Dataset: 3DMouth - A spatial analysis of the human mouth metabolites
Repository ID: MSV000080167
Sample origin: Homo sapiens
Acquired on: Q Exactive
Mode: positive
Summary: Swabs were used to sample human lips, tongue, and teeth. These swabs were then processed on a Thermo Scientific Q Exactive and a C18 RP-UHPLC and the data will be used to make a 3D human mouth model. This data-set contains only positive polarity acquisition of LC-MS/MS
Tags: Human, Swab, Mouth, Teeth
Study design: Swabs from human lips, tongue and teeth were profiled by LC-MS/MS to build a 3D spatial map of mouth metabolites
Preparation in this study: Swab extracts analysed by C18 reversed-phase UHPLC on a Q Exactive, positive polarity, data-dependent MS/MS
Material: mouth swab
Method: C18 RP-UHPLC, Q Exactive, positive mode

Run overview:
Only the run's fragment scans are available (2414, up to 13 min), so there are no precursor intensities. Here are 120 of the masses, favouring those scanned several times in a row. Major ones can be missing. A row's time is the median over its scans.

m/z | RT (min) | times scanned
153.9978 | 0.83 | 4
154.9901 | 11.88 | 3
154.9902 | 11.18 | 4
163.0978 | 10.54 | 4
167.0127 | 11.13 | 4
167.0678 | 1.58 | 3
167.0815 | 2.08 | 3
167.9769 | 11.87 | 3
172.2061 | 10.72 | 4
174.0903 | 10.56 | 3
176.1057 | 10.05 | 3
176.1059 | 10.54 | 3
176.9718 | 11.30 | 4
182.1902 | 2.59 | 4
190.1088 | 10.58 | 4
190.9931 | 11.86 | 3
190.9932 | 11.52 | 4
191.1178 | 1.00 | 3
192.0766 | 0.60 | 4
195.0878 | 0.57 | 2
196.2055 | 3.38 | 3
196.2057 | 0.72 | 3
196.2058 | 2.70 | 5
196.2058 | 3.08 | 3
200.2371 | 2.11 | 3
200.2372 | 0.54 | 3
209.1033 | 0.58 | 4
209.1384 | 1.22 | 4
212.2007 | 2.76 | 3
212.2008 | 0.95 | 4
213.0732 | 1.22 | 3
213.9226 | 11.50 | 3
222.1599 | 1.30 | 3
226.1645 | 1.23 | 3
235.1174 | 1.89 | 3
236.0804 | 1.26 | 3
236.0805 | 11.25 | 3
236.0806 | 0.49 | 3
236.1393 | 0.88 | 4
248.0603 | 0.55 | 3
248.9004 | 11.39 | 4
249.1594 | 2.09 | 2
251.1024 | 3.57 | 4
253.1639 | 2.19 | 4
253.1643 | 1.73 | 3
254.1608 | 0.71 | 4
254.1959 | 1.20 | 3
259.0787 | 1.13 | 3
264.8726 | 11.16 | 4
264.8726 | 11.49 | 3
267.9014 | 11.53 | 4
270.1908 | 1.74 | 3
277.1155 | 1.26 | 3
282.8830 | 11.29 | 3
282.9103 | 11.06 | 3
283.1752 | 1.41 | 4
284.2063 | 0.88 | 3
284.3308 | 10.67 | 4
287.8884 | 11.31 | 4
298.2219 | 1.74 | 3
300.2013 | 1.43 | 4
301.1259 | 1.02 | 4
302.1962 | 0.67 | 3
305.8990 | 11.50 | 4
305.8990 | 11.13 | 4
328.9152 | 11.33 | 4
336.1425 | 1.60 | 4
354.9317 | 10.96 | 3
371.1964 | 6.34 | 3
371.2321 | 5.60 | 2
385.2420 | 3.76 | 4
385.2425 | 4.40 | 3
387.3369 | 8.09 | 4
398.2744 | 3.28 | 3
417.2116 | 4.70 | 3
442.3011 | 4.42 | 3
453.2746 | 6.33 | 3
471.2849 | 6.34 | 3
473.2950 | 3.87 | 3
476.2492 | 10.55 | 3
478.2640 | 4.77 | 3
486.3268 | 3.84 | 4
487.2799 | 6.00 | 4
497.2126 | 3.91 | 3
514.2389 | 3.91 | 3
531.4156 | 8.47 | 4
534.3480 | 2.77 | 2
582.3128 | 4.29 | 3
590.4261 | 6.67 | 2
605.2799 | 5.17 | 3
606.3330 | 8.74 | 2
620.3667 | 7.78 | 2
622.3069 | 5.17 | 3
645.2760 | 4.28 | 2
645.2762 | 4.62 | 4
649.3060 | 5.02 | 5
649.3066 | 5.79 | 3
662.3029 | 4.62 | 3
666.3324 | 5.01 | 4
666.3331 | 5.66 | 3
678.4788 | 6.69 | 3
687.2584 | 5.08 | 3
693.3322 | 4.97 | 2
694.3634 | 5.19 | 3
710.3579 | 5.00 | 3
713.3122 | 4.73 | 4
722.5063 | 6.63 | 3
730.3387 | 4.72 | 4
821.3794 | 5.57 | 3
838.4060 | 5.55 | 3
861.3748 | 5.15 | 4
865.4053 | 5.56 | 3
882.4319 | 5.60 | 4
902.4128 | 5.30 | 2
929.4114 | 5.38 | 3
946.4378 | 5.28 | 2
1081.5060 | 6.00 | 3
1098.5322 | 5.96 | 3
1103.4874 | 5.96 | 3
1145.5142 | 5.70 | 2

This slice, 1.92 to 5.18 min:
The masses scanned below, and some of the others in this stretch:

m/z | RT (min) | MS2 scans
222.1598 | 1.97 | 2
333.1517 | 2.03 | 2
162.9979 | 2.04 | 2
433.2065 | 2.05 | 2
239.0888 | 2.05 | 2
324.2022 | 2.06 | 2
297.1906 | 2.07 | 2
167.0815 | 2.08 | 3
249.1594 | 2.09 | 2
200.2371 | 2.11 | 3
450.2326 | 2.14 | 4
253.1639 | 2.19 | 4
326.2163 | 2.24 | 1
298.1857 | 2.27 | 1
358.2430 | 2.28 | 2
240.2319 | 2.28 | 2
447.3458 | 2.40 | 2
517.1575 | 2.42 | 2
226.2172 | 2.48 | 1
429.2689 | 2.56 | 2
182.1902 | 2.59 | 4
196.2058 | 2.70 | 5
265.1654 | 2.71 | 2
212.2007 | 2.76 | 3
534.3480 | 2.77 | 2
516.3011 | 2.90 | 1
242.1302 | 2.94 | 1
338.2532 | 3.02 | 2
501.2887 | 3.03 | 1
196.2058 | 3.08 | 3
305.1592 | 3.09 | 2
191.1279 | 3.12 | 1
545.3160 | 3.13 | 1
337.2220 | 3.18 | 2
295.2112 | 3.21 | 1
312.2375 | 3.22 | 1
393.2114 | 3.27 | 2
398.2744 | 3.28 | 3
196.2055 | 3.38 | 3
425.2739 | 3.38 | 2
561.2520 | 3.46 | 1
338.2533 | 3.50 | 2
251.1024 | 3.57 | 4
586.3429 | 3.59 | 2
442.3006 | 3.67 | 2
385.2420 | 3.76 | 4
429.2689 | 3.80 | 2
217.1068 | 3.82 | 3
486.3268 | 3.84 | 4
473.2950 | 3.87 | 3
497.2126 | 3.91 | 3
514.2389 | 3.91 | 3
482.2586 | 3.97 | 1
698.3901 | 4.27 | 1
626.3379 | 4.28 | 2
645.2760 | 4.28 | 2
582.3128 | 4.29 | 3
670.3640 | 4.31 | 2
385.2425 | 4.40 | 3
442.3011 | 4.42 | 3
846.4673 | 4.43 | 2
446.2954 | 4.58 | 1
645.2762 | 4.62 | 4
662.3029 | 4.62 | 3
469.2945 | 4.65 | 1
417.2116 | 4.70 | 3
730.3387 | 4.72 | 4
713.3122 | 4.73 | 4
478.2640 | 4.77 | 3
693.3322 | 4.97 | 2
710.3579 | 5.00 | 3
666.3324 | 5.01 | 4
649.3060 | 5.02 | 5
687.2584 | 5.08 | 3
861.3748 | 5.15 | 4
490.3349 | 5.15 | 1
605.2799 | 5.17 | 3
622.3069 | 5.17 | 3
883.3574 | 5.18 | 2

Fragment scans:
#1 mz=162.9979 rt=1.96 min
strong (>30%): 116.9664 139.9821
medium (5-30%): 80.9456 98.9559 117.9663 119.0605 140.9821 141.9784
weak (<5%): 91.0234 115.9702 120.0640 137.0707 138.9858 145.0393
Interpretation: Reads as inorganic or metal-containing ion.

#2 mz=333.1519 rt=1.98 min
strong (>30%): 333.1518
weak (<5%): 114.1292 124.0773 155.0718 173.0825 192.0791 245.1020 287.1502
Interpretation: Likely formula C13H26O8 ([M+Na]+, ion C13H26NaO8+). A better scan would help confirm this.

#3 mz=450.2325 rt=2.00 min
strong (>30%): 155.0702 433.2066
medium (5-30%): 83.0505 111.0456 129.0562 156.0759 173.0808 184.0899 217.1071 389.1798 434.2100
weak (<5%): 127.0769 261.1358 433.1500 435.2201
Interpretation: Neutral losses: NH3 to 433.2066. Likely 1,4,7,14,17,20-hexaoxacyclohexacosane-8,13,21,26-tetrone, O=C1CCCCC(=O)OCCOCCOC(=O)CCCCC(=O)OCCOCCO1 (C20H32O10, [M+NH4]+). Class: Carboxylic acids and derivatives.
Chance of each structure for C20H32O10 [M+NH4]+:
1,4,7,14,17,20-hexaoxacyclohexacosane-8,13,21,26-tetrone, O=C1CCCCC(=O)OCCOCCOC(=O)CCCCC(=O)OCCOCCO1, p=0.74
none of these, p=0.26

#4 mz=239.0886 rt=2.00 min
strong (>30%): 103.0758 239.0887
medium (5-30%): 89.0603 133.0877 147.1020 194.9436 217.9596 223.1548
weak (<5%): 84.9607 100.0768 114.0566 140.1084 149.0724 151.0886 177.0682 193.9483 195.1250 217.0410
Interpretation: Tentatively Lactone G (AA-DEG), O=C1CCCCC(=O)OCCOCCO1 (C10H16O5, [M+Na]+). Another ion of the same compound would help confirm this.

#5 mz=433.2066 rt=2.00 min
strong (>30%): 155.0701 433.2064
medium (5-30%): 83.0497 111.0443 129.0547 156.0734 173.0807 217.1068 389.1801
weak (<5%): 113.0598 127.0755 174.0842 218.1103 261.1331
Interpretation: Tentatively 1,4,7,14,17,20-hexaoxacyclohexacosane-8,13,21,26-tetrone, O=C1CCCCC(=O)OCCOCCOC(=O)CCCCC(=O)OCCOCCO1 (C20H32O10, [M+H]+). Class: Carboxylic acids and derivatives.
Chance of each structure for C20H32O10 [M+H]+:
1,4,7,14,17,20-hexaoxacyclohexacosane-8,13,21,26-tetrone, O=C1CCCCC(=O)OCCOCCOC(=O)CCCCC(=O)OCCOCCO1, p=0.67
none of these, p=0.33

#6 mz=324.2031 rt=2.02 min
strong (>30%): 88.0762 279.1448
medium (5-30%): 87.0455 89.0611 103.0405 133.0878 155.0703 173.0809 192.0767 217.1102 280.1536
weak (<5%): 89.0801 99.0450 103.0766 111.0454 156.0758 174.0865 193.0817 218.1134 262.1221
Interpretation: Neutral losses: C2H7N to 279.1448. Ion formula C14H30NO7+; adduct and structure open. A better scan would help confirm this.

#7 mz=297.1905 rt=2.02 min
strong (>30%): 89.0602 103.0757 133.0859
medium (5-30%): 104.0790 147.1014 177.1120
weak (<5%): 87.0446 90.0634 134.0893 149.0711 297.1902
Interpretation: [M+H]+ of C13H28O7; a weak lead is hexaethylene glycol monomethyl ether, COCCOCCOCCOCCOCCOCCO or something close to it. Class: Organooxygen compounds.
Chance of each structure for C13H28O7 [M+H]+:
hexaethylene glycol monomethyl ether, COCCOCCOCCOCCOCCOCCO, p=0.45
none of these, p=0.55

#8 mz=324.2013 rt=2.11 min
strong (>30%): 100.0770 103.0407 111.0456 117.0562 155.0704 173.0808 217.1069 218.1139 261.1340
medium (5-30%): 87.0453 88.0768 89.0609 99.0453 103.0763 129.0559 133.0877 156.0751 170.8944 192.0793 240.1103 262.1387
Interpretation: Ion formula C14H30NO7+; adduct and structure open.

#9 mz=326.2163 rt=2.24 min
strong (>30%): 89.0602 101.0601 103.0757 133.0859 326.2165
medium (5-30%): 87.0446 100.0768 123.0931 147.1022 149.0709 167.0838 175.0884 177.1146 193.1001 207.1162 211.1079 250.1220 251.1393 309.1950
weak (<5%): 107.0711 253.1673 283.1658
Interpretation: Likely formula C14H28O7 ([M+NH4]+, ion C14H32NO7+).

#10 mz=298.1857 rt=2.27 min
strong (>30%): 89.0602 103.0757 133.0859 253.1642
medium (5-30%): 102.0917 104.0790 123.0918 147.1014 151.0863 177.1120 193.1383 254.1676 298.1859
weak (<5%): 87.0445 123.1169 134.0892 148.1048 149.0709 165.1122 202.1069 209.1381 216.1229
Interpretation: Likely formula C12H24O7 ([M+NH4]+, ion C12H28NO7+).
Chance of each structure for C12H24O7 [M+NH4]+:
COCCOCCOCCOCCOCCOC=O, p=0.17
none of these, p=0.83

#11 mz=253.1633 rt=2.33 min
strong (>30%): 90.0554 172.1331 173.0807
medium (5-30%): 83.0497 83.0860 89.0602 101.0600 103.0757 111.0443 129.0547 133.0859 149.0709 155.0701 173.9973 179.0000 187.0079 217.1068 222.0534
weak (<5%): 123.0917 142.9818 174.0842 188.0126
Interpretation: Ion formula C11H25O6+; adduct and structure open. A better scan would help confirm this. Some main peaks are unassigned, so the spectrum may be mixed.

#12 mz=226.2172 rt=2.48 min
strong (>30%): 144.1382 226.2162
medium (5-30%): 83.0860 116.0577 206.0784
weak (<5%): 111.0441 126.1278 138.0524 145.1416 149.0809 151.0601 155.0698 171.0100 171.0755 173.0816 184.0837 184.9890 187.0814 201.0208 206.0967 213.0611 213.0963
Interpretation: Likely formula C14H27NO ([M+H]+, ion C14H28NO+).
Chance of each structure for C14H27NO [M+H]+:
2-(dicyclohexylamino)ethanol, OCCN(C1CCCCC1)C1CCCCC1, p=0.27
N-cyclohexyloctanamide, CCCCCCCC(=O)NC1CCCCC1, p=0.05
none of these, p=0.68

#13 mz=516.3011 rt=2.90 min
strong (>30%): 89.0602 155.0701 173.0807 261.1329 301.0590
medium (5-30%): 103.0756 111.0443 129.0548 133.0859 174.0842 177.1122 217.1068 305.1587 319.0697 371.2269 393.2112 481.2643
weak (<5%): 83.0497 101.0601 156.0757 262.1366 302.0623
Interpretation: Likely formula C22H42O12 ([M+NH4]+, ion C22H46NO12+).

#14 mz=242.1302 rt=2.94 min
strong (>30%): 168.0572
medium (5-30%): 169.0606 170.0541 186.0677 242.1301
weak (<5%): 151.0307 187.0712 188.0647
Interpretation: C13H20ClNO, seen as [M+H]+; assigned to threo-Dihydrobupropion, CC(NC(C)(C)C)C(O)c1cccc(Cl)c1. Class: Benzene and substituted derivatives.
Chance of each structure for C13H20ClNO [M+H]+:
threo-Dihydrobupropion, CC(NC(C)(C)C)C(O)c1cccc(Cl)c1, p=0.96
none of these, p=0.04

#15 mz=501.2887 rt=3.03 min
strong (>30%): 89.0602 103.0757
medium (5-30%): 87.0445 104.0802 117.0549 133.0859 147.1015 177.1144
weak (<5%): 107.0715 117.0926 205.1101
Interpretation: Ion formula C22H45O12+; adduct and structure open. Another ion of the same compound would help confirm this.

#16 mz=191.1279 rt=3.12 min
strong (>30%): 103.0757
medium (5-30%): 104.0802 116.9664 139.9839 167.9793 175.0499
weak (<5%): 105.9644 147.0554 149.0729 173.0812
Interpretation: Ion formula C9H19O4+; adduct and structure open.
Chance of each structure:
COCCOCCOCCOCCO as [M+H-H2O]+, p=0.15
1,4,7,10-tetraoxacyclotridecane, C1COCCOCCOCCOC1 as [M+H]+, p=0.06
none of these, p=0.79

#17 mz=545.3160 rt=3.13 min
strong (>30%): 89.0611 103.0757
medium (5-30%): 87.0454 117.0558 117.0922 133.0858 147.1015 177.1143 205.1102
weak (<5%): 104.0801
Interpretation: Ion formula C24H49O13+; adduct and structure open. Class: Carboxylic acids and derivatives.

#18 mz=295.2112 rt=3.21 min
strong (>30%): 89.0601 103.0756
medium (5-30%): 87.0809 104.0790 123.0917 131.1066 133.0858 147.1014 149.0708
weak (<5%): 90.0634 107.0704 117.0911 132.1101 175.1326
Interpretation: Likely formula C14H30O6 ([M+H]+, ion C14H31O6+). Class: Organooxygen compounds.
Chance of each structure for C14H30O6 [M+H]+:
CCCOCCOCCOCCOCCOCCOC, p=0.21
COCCOCCOCCOCCOCCOC(C)C, p=0.06
none of these, p=0.73

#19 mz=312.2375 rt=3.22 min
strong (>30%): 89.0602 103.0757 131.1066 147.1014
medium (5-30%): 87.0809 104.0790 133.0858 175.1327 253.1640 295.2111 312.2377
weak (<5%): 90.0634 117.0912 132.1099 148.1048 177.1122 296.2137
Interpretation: Comes out with scan 18, and together they fit one molecule, C14H30O6, as [M+H]+ there and [M+NH4]+ here. So this ion is probably C14H34NO6+.
Chance of each structure for C14H30O6 [M+NH4]+:
CCCOCCOCCOCCOCCOCCOC, p=0.26
COCCOCCOCCOCCOCCOC(C)C, p=0.06
none of these, p=0.68

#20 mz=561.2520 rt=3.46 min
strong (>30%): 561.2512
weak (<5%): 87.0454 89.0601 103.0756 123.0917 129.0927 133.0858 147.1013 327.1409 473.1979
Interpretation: Likely formula C24H42O13 ([M+Na]+, ion C24H42NaO13+). Another ion of the same compound would help confirm this.

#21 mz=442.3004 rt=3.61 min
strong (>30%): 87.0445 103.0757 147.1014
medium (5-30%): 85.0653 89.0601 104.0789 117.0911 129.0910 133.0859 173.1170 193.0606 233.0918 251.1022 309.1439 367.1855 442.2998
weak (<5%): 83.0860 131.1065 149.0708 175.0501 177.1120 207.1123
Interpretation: Likely formula C20H40O9 ([M+NH4]+, ion C20H44NO9+).
Chance of each structure for C20H40O9 [M+NH4]+:
C=CCOCCOCCOCCOCCOCCOCCOCCOCCOC, p=0.45
none of these, p=0.55

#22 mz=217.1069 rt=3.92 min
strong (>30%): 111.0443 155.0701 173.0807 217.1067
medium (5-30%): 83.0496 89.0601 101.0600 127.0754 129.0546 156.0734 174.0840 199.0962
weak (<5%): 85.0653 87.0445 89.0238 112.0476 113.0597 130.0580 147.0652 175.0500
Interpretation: Neutral losses: H2O to 199.0962. Best ion formula, uncertain: C11H13N4O+. Possibly formed in the source.

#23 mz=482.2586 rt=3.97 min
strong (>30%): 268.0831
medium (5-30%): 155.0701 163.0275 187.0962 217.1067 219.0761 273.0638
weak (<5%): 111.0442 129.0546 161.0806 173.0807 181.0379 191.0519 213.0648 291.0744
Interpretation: Best ion formula, uncertain: C21H40NO11+. A better scan would help confirm this. Some main peaks are unassigned, so the spectrum may be mixed.

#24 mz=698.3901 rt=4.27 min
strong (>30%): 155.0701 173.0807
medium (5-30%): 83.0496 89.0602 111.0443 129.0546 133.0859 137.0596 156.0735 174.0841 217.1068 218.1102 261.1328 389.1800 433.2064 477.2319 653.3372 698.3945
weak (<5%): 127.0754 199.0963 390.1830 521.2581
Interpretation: Fragments with one fitting formula: 89.0602 C4H9O2+. Commonly read as 89.0602 (polyethylene glycol unit), though other structures fit. No confident formula. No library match.

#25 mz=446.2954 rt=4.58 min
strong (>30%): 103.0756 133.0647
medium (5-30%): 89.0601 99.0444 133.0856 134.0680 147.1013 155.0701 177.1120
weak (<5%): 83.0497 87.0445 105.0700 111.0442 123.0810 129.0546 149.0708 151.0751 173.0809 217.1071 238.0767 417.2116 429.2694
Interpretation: [M+NH4]+ of C19H40O10; a weak lead is nonaethylene glycol monomethyl ether, COCCOCCOCCOCCOCCOCCOCCOCCOCCO or something close to it.
Chance of each structure for C19H40O10 [M+NH4]+:
nonaethylene glycol monomethyl ether, COCCOCCOCCOCCOCCOCCOCCOCCOCCO, p=0.41
none of these, p=0.59

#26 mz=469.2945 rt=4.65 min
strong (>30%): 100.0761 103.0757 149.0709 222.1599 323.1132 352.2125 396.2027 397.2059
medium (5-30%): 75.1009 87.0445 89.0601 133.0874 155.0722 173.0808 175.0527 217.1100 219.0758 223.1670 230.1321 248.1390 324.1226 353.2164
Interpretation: Likely formula C25H36N6O3 ([M+H]+, ion C25H37N6O3+).

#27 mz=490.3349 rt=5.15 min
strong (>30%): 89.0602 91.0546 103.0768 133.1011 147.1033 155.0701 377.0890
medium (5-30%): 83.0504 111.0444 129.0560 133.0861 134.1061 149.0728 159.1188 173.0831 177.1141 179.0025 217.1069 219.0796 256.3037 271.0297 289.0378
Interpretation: Fragments with one fitting formula: 89.0602 C4H9O2+. Commonly read as 89.0602 (polyethylene glycol unit), though other structures fit. Tentative formulas, best first: C25H48NO8+, score 0.27. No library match.

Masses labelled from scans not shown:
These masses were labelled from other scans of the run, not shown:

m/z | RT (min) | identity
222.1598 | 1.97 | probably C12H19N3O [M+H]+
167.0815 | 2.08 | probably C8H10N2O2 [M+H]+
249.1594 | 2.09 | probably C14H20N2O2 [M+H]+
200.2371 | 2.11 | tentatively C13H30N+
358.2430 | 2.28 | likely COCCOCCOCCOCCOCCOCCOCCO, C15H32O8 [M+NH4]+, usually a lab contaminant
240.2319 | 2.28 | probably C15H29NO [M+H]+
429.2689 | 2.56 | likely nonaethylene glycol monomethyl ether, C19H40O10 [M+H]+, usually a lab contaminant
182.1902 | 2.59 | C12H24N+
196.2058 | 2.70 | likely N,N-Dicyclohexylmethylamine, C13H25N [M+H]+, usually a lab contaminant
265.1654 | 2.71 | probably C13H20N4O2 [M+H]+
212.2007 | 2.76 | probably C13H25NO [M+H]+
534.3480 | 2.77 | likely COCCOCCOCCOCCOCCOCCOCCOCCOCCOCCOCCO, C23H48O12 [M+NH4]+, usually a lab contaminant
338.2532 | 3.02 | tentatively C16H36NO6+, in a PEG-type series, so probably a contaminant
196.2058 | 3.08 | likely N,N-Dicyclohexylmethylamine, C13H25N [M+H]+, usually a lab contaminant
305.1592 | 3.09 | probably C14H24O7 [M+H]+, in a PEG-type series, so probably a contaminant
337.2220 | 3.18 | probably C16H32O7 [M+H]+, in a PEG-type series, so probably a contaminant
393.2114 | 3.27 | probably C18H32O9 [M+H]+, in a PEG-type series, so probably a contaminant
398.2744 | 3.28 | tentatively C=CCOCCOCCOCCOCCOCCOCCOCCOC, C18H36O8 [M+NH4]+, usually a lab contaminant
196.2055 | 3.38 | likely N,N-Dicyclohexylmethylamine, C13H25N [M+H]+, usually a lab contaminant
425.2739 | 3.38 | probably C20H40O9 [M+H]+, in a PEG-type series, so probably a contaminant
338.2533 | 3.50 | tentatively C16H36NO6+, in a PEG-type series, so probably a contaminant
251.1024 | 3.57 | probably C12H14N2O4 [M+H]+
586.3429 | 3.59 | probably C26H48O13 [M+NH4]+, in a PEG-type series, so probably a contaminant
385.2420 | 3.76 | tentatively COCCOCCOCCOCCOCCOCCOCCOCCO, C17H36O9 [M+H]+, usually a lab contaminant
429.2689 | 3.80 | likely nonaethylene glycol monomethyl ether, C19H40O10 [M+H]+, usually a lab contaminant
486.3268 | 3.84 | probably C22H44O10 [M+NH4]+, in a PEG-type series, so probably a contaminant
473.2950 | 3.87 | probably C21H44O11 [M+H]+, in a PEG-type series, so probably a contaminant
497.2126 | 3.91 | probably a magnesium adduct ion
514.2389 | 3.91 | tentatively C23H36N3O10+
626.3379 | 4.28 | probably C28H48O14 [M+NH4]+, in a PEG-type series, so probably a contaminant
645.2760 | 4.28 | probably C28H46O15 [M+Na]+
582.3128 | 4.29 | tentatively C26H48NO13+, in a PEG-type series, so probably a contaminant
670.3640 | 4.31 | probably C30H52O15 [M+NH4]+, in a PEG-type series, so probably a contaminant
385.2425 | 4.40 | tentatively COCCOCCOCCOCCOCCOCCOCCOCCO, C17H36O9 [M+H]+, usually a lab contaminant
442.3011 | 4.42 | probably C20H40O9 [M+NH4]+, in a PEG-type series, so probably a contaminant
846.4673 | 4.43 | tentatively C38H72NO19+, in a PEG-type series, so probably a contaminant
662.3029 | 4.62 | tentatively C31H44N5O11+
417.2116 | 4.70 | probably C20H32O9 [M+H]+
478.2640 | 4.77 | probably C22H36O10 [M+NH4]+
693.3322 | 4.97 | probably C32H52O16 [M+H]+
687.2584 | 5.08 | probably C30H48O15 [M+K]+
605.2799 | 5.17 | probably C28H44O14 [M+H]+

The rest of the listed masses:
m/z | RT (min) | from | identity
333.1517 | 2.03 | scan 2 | probably C13H26O8 [M+Na]+
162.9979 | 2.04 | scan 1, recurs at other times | probably an inorganic or metal-containing ion (perhaps background, or a peak's tail)
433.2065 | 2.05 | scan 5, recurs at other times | tentatively 1,4,7,14,17,20-hexaoxacyclohexacosane-8,13,21,26-tetrone, C20H32O10 [M+H]+, usually a lab contaminant (perhaps background, or a peak's tail)
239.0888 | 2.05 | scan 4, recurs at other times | tentatively Lactone G (AA-DEG), C10H16O5 [M+Na]+, usually a lab contaminant (perhaps background, or a peak's tail)
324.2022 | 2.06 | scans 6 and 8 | probably C14H30NO7+
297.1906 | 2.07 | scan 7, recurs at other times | tentatively hexaethylene glycol monomethyl ether or an isomer, C13H28O7 [M+H]+, usually a lab contaminant (perhaps background, or a peak's tail)
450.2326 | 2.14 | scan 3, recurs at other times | likely 1,4,7,14,17,20-hexaoxacyclohexacosane-8,13,21,26-tetrone, C20H32O10 [M+NH4]+, usually a lab contaminant (perhaps background, or a peak's tail)
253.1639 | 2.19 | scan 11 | probably C11H25O6+ (the spectrum may be mixed)
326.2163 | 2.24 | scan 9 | probably C14H28O7 [M+NH4]+
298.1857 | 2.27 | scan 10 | probably C12H24O7 [M+NH4]+, in a PEG-type series, so probably a contaminant
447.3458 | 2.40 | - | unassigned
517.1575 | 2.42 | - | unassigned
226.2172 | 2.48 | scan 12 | probably C14H27NO [M+H]+
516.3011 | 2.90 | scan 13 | probably C22H42O12 [M+NH4]+
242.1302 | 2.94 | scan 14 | threo-Dihydrobupropion, C13H20ClNO [M+H]+
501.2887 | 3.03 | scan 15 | probably C22H45O12+
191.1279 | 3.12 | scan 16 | C9H19O4+
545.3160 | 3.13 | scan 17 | C24H49O13+
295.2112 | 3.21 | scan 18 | probably C14H30O6 [M+H]+
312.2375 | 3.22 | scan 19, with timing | probably [M+NH4]+ of the molecule that gives 295.2112 (C14H30O6)
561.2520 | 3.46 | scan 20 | probably C24H42O13 [M+Na]+
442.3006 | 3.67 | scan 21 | probably C20H40O9 [M+NH4]+, in a PEG-type series, so probably a contaminant
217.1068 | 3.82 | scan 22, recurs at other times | tentatively C11H13N4O+ (perhaps background, or a peak's tail)
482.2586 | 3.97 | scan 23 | tentatively C21H40NO11+ (the spectrum may be mixed)
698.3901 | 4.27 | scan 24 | unassigned
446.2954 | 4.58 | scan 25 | tentatively nonaethylene glycol monomethyl ether or an isomer, C19H40O10 [M+NH4]+, usually a lab contaminant
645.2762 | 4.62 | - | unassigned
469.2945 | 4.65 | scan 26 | probably C25H36N6O3 [M+H]+
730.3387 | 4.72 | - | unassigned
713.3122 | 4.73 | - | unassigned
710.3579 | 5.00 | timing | probably [M+NH4]+ of the molecule that gives 693.3322 (C32H52O16)
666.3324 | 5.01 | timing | probably [M+NH4]+ of the molecule that gives 687.2584 (C30H48O15)
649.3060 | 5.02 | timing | probably [M+H]+ of the molecule that gives 687.2584 (C30H48O15)
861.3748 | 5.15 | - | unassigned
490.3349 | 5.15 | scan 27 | unassigned
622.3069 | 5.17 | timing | probably [M+NH4]+ of the molecule that gives 605.2799 (C28H44O14)
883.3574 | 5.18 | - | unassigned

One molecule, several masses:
- At 3.21 min, 2 masses probably come from one molecule, C14H30O6: 295.2112 [M+H]+ and 312.2375 [M+NH4]+.
- At 4.97 min, 2 masses probably come from one molecule, C32H52O16: 693.3322 [M+H]+ and 710.3579 [M+NH4]+.
- At 5.08 min, 3 masses probably come from one molecule, C30H48O15: 687.2584 [M+K]+, 649.3060 [M+H]+ and 666.3324 [M+NH4]+.
- At 5.17 min, 2 masses probably come from one molecule, C28H44O14: 605.2799 [M+H]+ and 622.3069 [M+NH4]+.